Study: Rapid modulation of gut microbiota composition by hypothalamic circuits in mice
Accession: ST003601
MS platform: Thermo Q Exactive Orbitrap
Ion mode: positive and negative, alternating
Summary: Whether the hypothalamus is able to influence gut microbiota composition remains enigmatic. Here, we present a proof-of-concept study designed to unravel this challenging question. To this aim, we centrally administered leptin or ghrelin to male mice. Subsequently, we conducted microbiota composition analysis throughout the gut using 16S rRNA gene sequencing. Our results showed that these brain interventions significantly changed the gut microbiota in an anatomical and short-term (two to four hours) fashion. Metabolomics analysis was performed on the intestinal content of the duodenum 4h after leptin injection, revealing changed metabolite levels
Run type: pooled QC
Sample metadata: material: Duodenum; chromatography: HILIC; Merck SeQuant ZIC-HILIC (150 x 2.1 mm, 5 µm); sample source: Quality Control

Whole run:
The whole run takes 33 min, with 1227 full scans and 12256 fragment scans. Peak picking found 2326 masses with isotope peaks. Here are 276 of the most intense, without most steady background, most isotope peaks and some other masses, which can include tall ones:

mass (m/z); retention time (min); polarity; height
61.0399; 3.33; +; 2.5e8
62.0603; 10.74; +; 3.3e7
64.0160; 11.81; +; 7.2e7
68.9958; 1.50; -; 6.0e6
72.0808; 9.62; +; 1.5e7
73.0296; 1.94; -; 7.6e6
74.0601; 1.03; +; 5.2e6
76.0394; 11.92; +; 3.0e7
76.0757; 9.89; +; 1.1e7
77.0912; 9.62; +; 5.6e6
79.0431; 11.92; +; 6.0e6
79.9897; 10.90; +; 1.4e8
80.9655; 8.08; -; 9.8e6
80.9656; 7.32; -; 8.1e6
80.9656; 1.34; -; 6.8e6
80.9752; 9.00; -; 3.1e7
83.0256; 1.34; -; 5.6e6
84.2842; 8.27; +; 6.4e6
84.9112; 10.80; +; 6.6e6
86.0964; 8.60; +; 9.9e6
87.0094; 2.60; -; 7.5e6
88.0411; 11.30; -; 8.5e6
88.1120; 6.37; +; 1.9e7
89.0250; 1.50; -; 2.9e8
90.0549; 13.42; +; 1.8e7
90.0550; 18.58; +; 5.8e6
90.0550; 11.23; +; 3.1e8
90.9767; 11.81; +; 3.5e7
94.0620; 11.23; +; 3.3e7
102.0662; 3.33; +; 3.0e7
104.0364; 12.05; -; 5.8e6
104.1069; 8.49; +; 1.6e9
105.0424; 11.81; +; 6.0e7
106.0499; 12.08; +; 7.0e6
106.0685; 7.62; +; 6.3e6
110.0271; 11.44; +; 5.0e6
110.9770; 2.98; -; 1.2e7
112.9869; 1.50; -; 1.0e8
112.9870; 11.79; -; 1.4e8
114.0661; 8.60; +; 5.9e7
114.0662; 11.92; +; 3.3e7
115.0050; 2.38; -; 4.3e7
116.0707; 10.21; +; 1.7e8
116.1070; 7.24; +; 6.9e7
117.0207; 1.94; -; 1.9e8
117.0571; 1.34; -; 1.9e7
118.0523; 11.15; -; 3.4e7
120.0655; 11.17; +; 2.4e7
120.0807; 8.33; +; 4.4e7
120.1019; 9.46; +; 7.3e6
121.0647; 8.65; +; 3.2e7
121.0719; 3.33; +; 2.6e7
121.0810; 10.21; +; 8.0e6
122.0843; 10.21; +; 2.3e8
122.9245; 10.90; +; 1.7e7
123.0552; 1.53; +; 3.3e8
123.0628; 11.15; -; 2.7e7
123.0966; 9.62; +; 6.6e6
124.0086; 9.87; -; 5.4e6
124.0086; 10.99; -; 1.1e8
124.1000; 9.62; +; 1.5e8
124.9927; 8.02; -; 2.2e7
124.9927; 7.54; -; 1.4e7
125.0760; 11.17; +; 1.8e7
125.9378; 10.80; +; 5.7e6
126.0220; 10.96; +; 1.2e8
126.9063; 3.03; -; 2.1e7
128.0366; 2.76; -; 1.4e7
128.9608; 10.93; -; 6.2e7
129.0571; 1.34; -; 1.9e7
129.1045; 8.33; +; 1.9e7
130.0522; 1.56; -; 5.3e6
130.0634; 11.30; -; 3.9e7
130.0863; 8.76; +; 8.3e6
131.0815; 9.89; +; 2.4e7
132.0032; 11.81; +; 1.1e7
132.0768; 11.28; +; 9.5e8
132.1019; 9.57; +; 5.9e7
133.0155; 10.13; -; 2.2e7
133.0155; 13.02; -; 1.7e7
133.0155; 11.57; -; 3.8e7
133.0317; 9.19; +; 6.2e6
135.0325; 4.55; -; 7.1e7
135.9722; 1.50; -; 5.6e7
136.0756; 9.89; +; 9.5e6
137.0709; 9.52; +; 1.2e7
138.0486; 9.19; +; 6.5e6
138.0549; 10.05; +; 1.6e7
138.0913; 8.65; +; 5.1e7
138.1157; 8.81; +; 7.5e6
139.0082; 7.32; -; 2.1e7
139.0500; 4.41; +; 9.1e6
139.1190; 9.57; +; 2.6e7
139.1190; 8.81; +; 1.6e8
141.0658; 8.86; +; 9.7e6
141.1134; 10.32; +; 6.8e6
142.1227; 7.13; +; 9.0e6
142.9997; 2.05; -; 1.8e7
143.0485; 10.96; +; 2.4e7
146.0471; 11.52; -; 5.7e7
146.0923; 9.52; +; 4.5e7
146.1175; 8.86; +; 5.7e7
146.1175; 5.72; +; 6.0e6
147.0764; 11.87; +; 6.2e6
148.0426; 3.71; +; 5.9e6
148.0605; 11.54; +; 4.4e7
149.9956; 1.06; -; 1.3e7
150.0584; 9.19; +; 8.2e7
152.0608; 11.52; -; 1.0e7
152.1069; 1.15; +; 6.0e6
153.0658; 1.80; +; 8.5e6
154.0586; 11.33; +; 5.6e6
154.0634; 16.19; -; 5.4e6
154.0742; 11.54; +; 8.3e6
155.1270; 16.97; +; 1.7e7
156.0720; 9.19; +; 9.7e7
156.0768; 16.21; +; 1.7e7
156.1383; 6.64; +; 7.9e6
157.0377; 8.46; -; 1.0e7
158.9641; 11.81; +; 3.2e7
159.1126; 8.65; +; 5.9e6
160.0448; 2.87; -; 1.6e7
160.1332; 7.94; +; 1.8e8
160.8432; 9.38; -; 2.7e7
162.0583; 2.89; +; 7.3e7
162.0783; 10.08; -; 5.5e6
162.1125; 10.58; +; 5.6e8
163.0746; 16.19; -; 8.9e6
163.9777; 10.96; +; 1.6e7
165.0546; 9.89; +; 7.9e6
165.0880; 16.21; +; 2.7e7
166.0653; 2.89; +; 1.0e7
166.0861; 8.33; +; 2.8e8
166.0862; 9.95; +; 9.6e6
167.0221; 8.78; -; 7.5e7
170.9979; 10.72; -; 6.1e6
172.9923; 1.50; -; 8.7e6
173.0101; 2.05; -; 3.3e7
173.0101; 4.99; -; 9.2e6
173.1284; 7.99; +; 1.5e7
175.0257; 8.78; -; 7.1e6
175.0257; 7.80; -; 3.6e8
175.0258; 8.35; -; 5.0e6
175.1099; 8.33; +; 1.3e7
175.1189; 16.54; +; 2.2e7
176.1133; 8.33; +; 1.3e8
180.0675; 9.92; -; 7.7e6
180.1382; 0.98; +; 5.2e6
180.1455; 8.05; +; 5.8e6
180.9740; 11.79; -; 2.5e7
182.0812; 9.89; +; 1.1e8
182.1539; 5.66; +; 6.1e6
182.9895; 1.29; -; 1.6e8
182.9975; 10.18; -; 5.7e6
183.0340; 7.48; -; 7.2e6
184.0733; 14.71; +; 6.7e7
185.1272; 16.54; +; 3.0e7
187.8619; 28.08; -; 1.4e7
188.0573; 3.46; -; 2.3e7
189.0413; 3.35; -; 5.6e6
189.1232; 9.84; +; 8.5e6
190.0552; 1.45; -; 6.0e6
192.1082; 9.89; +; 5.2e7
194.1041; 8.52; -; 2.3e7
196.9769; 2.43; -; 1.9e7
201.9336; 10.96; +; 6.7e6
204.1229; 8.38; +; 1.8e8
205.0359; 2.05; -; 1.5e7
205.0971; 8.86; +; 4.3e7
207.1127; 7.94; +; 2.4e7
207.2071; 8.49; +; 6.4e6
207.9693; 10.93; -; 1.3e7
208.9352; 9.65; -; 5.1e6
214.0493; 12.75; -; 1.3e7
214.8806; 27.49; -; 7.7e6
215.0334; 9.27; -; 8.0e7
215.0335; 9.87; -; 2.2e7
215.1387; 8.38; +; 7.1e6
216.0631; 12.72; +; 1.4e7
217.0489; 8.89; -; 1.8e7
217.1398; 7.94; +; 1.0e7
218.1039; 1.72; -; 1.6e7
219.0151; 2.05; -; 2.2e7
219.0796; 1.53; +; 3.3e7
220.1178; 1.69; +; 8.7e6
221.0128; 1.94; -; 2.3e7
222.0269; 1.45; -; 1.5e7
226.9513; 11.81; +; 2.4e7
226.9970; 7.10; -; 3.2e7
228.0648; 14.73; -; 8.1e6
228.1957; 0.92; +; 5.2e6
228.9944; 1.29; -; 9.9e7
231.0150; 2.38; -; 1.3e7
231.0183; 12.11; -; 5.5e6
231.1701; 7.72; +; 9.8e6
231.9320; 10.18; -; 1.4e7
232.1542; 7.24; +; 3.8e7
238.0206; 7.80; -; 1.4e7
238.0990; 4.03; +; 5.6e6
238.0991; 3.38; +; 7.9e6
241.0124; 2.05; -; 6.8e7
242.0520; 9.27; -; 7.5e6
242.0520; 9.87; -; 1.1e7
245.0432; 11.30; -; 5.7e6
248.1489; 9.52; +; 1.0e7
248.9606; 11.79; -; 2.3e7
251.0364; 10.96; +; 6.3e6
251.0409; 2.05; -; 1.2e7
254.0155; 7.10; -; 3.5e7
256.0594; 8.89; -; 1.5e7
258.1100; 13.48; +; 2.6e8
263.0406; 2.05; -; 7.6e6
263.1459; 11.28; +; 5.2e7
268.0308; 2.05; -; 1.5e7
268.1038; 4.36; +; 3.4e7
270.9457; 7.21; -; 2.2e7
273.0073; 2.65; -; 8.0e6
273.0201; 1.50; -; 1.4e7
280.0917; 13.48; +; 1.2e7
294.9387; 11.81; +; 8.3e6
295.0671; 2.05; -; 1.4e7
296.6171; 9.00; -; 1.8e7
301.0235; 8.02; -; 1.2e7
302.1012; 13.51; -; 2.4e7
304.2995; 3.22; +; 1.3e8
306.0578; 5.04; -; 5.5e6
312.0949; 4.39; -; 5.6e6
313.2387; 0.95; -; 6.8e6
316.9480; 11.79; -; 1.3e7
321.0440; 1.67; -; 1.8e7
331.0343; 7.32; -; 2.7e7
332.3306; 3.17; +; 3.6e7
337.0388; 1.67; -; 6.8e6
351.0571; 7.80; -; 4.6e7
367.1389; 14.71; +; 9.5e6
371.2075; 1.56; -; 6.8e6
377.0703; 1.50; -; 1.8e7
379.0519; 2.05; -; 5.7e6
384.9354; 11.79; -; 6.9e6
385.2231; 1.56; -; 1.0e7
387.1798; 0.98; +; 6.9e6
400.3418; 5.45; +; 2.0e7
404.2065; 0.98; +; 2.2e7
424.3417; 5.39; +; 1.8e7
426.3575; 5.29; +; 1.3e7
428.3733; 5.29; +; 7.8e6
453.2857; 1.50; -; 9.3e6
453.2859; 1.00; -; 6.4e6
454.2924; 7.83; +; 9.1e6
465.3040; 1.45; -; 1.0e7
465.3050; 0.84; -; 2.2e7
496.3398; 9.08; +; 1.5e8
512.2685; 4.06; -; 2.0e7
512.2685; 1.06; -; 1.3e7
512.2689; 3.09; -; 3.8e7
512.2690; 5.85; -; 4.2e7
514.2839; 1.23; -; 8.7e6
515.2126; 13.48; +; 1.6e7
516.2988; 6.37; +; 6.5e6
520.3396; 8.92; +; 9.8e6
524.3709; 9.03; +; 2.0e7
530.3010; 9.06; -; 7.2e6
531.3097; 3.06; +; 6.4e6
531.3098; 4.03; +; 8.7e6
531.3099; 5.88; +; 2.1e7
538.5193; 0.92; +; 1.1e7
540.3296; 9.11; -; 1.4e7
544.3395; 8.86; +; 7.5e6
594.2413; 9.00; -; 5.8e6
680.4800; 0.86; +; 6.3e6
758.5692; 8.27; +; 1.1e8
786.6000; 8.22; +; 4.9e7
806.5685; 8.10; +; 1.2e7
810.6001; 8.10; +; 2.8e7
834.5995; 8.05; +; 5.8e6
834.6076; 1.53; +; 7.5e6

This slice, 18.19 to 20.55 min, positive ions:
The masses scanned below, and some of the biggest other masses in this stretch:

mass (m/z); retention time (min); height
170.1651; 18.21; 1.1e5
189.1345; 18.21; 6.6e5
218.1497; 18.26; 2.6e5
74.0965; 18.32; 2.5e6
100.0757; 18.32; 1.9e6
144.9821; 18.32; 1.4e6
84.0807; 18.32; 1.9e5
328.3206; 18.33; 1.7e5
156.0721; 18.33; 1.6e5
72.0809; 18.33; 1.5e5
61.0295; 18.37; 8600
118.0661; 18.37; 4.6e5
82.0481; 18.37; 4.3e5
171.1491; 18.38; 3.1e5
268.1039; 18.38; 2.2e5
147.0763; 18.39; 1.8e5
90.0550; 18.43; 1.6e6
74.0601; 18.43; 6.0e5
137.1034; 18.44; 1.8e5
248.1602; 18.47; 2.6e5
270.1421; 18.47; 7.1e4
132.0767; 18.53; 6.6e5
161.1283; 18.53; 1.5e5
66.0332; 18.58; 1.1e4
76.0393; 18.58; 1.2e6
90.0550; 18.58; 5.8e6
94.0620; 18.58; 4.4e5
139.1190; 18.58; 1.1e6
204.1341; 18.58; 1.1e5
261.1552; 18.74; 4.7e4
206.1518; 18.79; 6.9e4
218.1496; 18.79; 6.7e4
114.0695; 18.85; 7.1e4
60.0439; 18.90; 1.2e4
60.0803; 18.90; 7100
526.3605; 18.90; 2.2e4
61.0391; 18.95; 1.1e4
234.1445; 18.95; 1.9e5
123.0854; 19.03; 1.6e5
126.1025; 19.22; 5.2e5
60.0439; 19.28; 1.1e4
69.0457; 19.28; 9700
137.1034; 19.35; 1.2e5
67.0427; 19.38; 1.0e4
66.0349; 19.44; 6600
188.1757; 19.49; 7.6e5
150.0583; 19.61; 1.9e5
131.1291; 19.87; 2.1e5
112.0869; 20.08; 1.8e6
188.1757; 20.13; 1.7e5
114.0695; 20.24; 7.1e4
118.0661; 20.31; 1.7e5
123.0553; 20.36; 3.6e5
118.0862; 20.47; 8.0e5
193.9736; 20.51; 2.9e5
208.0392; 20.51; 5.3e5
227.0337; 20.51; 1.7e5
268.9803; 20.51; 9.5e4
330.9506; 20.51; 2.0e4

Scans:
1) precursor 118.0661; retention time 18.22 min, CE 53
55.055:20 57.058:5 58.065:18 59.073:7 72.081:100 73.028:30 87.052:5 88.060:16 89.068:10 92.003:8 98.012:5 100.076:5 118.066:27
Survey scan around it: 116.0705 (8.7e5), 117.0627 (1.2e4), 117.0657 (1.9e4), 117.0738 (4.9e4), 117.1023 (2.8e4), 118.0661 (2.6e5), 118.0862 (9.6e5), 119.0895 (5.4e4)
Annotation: No formula scored well. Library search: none. The spectrum may be mixed.

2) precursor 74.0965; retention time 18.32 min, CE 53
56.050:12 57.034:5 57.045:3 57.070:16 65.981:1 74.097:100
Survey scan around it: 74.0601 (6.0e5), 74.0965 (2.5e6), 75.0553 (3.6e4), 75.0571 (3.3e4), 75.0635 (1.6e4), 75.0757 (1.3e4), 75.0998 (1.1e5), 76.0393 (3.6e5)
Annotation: Composition C4H12N+; not identified further.

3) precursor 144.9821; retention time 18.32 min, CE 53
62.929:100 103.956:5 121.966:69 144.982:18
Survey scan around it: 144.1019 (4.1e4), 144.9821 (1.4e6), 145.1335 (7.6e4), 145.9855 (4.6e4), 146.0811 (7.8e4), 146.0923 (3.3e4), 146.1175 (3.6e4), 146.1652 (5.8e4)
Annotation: Likely inorganic or metal-containing ion. Estimated probability 0.80.

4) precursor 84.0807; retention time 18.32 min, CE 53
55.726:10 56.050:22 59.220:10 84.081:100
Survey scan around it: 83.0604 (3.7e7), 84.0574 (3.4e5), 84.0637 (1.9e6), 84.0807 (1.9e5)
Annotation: Composition C5H10N+; not identified further. A better scan would help confirm this. Estimated probability 0.98. The spectrum may be mixed.
Assigned peaks:
84.081 C5H10N+ (precursor)
56.050 C3H6N+ (loss of C2H4)
Chance of each structure for C5H9N [M+H]+:
Pentanenitrile, CCCCC#N: 0.14
2-Methylbutyronitrile, CCC(C)C#N: 0.05
something else: 0.81

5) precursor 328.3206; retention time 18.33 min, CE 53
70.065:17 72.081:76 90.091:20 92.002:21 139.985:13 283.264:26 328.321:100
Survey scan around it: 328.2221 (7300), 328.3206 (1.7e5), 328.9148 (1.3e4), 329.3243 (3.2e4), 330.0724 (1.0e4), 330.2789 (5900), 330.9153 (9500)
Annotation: Ion C20H42NO2+, likely [M+H]+ of C20H41NO2; structure open. Estimated probability 0.96. Likely class: Fatty Acyls.
Assigned peaks:
328.321 C20H42NO2+ (precursor)
283.264 C18H35O2+ (loss of C2H7N)
90.091 C4H12NO+
72.081 C4H10N+
70.065 C4H8N+
Chance of each structure for C20H41NO2 [M+H]+:
2-(dimethylamino)ethyl hexadecanoate, CCCCCCCCCCCCCCCC(=O)OCCN(C)C: 0.16
1-(dimethylamino)ethyl hexadecanoate, CCCCCCCCCCCCCCCC(=O)OC(C)N(C)C: 0.09
something else: 0.75

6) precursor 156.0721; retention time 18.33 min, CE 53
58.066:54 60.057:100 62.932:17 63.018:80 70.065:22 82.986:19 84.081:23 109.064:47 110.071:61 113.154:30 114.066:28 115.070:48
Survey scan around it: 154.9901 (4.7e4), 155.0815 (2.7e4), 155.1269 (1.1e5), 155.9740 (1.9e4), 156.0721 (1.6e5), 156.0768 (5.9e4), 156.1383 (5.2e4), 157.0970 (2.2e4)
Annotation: No formula scored well. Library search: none. The spectrum may be mixed.

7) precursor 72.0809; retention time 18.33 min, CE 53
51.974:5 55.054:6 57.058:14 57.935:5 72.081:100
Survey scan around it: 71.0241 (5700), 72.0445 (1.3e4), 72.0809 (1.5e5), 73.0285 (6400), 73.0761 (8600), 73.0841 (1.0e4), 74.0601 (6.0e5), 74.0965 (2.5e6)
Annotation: Tentative composition C4H10N+. Estimated probability 0.89.
Assigned peaks:
72.081 C4H10N+ (precursor)
55.054 C4H7+ (loss of NH3)
Chance of each structure for C4H9N [M+H]+:
1,2-dimethylaziridine, CC1CN1C: 0.07
Pyrrolidine, C1CCNC1: 0.05
but-1-en-1-amine, CCC=CN: 0.04
something else: 0.84

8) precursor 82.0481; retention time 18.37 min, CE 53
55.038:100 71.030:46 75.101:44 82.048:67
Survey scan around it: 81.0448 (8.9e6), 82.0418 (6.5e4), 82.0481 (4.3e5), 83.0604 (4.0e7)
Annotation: Composition C4H5N2+; not identified further. What was isolated is the M+1 isotope of that ion.

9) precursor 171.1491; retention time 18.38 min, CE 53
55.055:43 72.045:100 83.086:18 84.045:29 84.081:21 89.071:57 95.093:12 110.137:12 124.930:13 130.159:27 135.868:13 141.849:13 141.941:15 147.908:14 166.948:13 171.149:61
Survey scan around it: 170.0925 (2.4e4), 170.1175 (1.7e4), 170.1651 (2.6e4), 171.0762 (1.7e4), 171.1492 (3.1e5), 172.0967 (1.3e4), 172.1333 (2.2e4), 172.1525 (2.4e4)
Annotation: [M+H]+ of C9H18N2O; best candidate, uncertain: 3-Cyclohexyl-1,1-dimethylurea, CN(C)C(=O)NC1CCCCC1. Estimated probability 0.58.
Assigned peaks:
171.149 C9H19N2O+ (precursor)
89.071 C3H9N2O+ (loss of C6H10)
84.081 C5H10N+ (loss of C4H9NO)
84.045 C4H6NO+ (loss of C5H13N)
83.086 C6H11+ (loss of C3H8N2O)
72.045 C3H6NO+ (loss of C6H13N)
55.055 C4H7+
Chance of each structure for C9H18N2O [M+H]+:
3-Cyclohexyl-1,1-dimethylurea, CN(C)C(=O)NC1CCCCC1: 0.58
N,N,4,4,6-pentamethyl-5,6-dihydro-1,3-oxazin-2-amine, CC1CC(C)(C)N=C(N(C)C)O1: 0.10
something else: 0.32

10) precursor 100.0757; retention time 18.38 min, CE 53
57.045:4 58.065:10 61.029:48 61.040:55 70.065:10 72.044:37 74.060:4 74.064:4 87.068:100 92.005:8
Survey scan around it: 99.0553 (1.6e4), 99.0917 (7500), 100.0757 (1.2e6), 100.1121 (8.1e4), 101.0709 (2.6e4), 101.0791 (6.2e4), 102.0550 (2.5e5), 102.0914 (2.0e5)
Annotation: Composition C5H10NO+; not identified further. Estimated probability 0.90.
Assigned peaks:
72.044 C3H6NO+ (loss of C2H4)
70.065 C4H8N+ (loss of CH2O)
58.065 C3H8N+ (loss of C2H2O)

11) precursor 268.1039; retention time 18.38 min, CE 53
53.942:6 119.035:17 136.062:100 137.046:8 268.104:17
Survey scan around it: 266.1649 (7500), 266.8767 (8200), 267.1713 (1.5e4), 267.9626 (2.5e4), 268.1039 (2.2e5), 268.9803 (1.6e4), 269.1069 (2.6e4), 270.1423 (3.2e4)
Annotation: [M+H]+ of C10H13N5O4, probably Adenosine, Nc1ncnc2c1ncn2C1OC(CO)C(O)C1O. Estimated probability 0.84. Likely class: Purine nucleosides.
Assigned peaks:
268.104 C10H14N5O4+ (precursor)
137.046 C5H5N4O+
136.062 C5H6N5+ protonated adenine
119.035 C5H3N4+
Chance of each structure for C10H13N5O4 [M+H]+:
Adenosine, Nc1ncnc2c1ncn2C1OC(CO)C(O)C1O: 0.84
something else: 0.16

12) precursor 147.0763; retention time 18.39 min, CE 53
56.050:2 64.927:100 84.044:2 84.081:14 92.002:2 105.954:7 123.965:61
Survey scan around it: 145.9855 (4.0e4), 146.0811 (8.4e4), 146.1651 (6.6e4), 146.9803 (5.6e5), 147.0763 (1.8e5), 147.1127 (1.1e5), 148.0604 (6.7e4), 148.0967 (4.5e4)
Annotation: Composition C5H11N2O3+; not identified further. May be an in-source fragment. Some main peaks are unassigned, so the spectrum may be mixed. The spectrum may be mixed.

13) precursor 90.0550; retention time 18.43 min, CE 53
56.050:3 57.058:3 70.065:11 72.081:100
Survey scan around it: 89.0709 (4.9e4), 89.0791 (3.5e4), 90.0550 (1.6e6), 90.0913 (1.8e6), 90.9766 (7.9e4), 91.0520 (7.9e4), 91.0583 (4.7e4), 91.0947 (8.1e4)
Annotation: Composition C3H8NO2+; not identified further. Some main peaks are unassigned, so the spectrum may be mixed. The spectrum may be mixed.

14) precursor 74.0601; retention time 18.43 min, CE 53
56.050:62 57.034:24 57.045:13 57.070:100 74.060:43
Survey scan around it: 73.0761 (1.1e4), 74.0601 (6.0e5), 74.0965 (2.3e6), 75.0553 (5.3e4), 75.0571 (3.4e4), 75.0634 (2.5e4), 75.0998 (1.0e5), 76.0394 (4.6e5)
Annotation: Composition C3H8NO+; not identified further. May be an in-source fragment. The spectrum may be mixed.

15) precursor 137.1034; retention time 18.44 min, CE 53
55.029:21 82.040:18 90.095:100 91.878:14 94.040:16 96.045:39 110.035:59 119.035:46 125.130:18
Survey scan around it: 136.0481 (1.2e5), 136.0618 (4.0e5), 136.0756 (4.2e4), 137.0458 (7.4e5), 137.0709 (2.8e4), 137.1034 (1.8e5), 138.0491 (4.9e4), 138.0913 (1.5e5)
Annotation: No formula scored well. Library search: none. The spectrum may be mixed.

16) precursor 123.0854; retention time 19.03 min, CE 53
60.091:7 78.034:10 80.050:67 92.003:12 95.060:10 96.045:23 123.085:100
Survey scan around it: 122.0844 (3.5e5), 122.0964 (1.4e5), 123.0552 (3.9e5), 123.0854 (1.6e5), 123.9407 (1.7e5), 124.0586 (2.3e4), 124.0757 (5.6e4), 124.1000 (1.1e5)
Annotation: No formula scored well. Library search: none. The spectrum may be mixed.

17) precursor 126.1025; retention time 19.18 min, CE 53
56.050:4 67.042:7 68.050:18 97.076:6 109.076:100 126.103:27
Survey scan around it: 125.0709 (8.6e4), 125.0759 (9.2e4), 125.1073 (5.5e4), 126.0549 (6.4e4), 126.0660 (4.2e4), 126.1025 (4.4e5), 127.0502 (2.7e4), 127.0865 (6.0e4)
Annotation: Ion C6H12N3+, likely [M+H]+ of C6H11N3; structure open. Estimated probability 1.00.
Assigned peaks:
126.103 C6H12N3+ (precursor)
109.076 C6H9N2+ (loss of NH3)
97.076 C5H9N2+ (loss of CH3N)
68.050 C4H6N+ (loss of C2H6N2)
56.050 C3H6N+ (loss of C3H6N2)

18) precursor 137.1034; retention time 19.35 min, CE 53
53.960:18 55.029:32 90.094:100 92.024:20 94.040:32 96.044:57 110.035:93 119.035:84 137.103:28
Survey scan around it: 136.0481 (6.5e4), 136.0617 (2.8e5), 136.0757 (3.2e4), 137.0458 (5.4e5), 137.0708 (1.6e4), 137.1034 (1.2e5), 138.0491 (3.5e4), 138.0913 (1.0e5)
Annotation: No formula scored well. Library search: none. The spectrum may be mixed.

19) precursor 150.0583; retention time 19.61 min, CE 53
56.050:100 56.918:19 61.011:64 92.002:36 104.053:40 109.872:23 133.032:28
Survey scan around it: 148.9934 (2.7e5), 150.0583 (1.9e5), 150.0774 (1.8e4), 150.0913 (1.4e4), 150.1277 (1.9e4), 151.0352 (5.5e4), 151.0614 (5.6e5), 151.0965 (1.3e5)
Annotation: Mass differences fit NH3 to 133.032, CH2O2 to 104.053. No formula scored well. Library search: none.

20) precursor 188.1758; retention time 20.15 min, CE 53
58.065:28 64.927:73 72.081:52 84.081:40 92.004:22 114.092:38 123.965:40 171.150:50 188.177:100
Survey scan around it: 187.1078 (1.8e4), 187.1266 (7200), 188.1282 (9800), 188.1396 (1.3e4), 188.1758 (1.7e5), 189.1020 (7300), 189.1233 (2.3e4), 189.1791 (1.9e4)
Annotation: Best structure, with high confidence: N8-Acetylspermidine, CC(=O)NCCCCNCCCN (C9H21N3O, [M+H]+). Estimated probability 0.98.
Assigned peaks:
188.177 C9H22N3O+ (precursor)
171.150 C9H19N2O+ (loss of NH3)
114.092 C6H12NO+ (*CCCCNC(C)=O)
84.081 C5H10N+
72.081 C4H10N+
58.065 C3H8N+
Chance of each structure for C9H21N3O [M+H]+:
N8-Acetylspermidine, CC(=O)NCCCCNCCCN: 0.98
something else: 0.02

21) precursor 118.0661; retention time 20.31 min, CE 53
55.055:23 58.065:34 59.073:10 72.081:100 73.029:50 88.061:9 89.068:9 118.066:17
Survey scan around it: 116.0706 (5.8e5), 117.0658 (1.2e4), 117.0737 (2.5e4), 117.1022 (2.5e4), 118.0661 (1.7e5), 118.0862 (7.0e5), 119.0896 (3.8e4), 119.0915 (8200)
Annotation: No formula scored well. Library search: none. The spectrum may be mixed.

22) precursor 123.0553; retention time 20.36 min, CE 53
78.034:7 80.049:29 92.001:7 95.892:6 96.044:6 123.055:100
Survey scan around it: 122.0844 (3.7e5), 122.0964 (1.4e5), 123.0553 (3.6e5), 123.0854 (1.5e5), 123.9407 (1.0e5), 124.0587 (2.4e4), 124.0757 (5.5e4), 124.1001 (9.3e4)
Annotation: Ion C6H7N2O+, likely [M+H]+ of C6H6N2O; structure open. Estimated probability 0.82.
Assigned peaks:
123.055 C6H7N2O+ (precursor)
96.044 C5H6NO+ (loss of HCN)
80.049 C5H6N+ (loss of HNCO)
78.034 C5H4N+ (loss of CH3NO)
Chance of each structure for C6H6N2O [M+H]+:
Nicotinamide, NC(=O)c1cccnc1: 0.42
Isonicotinamide, NC(=O)c1ccncc1: 0.09
something else: 0.49

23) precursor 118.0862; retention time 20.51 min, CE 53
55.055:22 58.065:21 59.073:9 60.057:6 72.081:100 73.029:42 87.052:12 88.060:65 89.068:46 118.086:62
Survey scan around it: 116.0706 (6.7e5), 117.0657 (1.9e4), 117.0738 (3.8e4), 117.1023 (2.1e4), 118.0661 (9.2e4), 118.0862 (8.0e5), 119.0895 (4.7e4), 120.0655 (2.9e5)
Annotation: Composition C5H12NO2+; not identified further. Estimated probability 1.00. Likely class: Carboxylic acids and derivatives.
Assigned peaks:
118.086 C5H12NO2+ (precursor)
73.029 C3H5O2+ (loss of C2H7N)
72.081 C4H10N+ (loss of CH2O2)
58.065 C3H8N+ (loss of C2H4O2)
55.055 C4H7+ (loss of CH5NO2)

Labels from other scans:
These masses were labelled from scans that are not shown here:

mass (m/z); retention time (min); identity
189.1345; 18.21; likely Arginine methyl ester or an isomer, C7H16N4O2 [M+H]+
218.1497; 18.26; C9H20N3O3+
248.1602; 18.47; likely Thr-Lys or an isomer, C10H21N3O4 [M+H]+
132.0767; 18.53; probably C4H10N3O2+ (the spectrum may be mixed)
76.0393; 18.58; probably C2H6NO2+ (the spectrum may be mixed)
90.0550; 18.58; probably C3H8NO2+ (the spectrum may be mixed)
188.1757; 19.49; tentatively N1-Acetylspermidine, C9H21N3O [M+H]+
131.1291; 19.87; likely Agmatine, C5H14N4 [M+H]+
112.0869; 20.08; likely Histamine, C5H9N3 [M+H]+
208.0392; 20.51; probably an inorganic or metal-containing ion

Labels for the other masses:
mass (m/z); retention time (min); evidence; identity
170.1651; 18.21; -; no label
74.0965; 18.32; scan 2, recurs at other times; probably C4H12N+ (perhaps background, or a peak's tail)
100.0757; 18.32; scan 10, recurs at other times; C5H10NO+ (perhaps background, or a peak's tail)
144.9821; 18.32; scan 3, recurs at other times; probably an inorganic or metal-containing ion (perhaps background, or a peak's tail)
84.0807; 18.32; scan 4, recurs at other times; probably C5H10N+ (the spectrum may be mixed) (perhaps background, or a peak's tail)
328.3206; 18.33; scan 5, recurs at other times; probably C20H41NO2 [M+H]+ (perhaps background, or a peak's tail)
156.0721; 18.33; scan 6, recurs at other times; no label (perhaps background, or a peak's tail)
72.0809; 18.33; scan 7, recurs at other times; tentatively C4H10N+ (perhaps background, or a peak's tail)
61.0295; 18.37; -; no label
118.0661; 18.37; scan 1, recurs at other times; no label (perhaps background, or a peak's tail)
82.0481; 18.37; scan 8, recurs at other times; perhaps an isotope peak of C4H5N2+ (perhaps background, or a peak's tail)
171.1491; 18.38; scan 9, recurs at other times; tentatively 3-Cyclohexyl-1,1-dimethylurea, C9H18N2O [M+H]+ (perhaps background, or a peak's tail)
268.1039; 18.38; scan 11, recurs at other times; likely Adenosine, C10H13N5O4 [M+H]+ (perhaps background, or a peak's tail)
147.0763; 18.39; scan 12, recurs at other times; probably C5H11N2O3+ (the spectrum may be mixed) (perhaps background, or a peak's tail)
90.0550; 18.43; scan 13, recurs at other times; probably C3H8NO2+ (the spectrum may be mixed) (perhaps background, or a peak's tail)
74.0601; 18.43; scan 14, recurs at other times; probably C3H8NO+ (the spectrum may be mixed) (perhaps background, or a peak's tail)
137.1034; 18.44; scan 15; no label
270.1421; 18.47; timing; probably [M+Na]+ of the molecule that gives 248.1602 (likely Thr-Lys or an isomer)
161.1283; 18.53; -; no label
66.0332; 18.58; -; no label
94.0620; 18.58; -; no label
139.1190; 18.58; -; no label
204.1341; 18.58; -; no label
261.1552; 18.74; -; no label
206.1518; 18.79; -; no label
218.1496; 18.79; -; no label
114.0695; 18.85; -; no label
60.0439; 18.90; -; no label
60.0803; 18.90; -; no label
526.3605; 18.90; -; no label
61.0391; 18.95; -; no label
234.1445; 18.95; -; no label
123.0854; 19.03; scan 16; no label
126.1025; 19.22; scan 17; probably C6H11N3 [M+H]+
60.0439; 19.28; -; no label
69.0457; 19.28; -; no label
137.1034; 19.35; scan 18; no label
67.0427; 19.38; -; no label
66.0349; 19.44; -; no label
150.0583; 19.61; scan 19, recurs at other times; no label (perhaps background, or a peak's tail)
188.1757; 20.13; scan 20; N8-Acetylspermidine, C9H21N3O [M+H]+
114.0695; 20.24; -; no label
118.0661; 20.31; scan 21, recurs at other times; no label (perhaps background, or a peak's tail)
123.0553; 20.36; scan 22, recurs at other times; probably C6H6N2O [M+H]+ (perhaps background, or a peak's tail)
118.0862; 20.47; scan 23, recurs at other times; C5H12NO2+ (perhaps background, or a peak's tail)
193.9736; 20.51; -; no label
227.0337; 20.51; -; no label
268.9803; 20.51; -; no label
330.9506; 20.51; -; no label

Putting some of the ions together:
- At 18.47 min, 2 masses probably come from one molecule, likely Thr-Lys or an isomer (C10H21N3O4): 248.1602 [M+H]+ and 270.1421 [M+Na]+.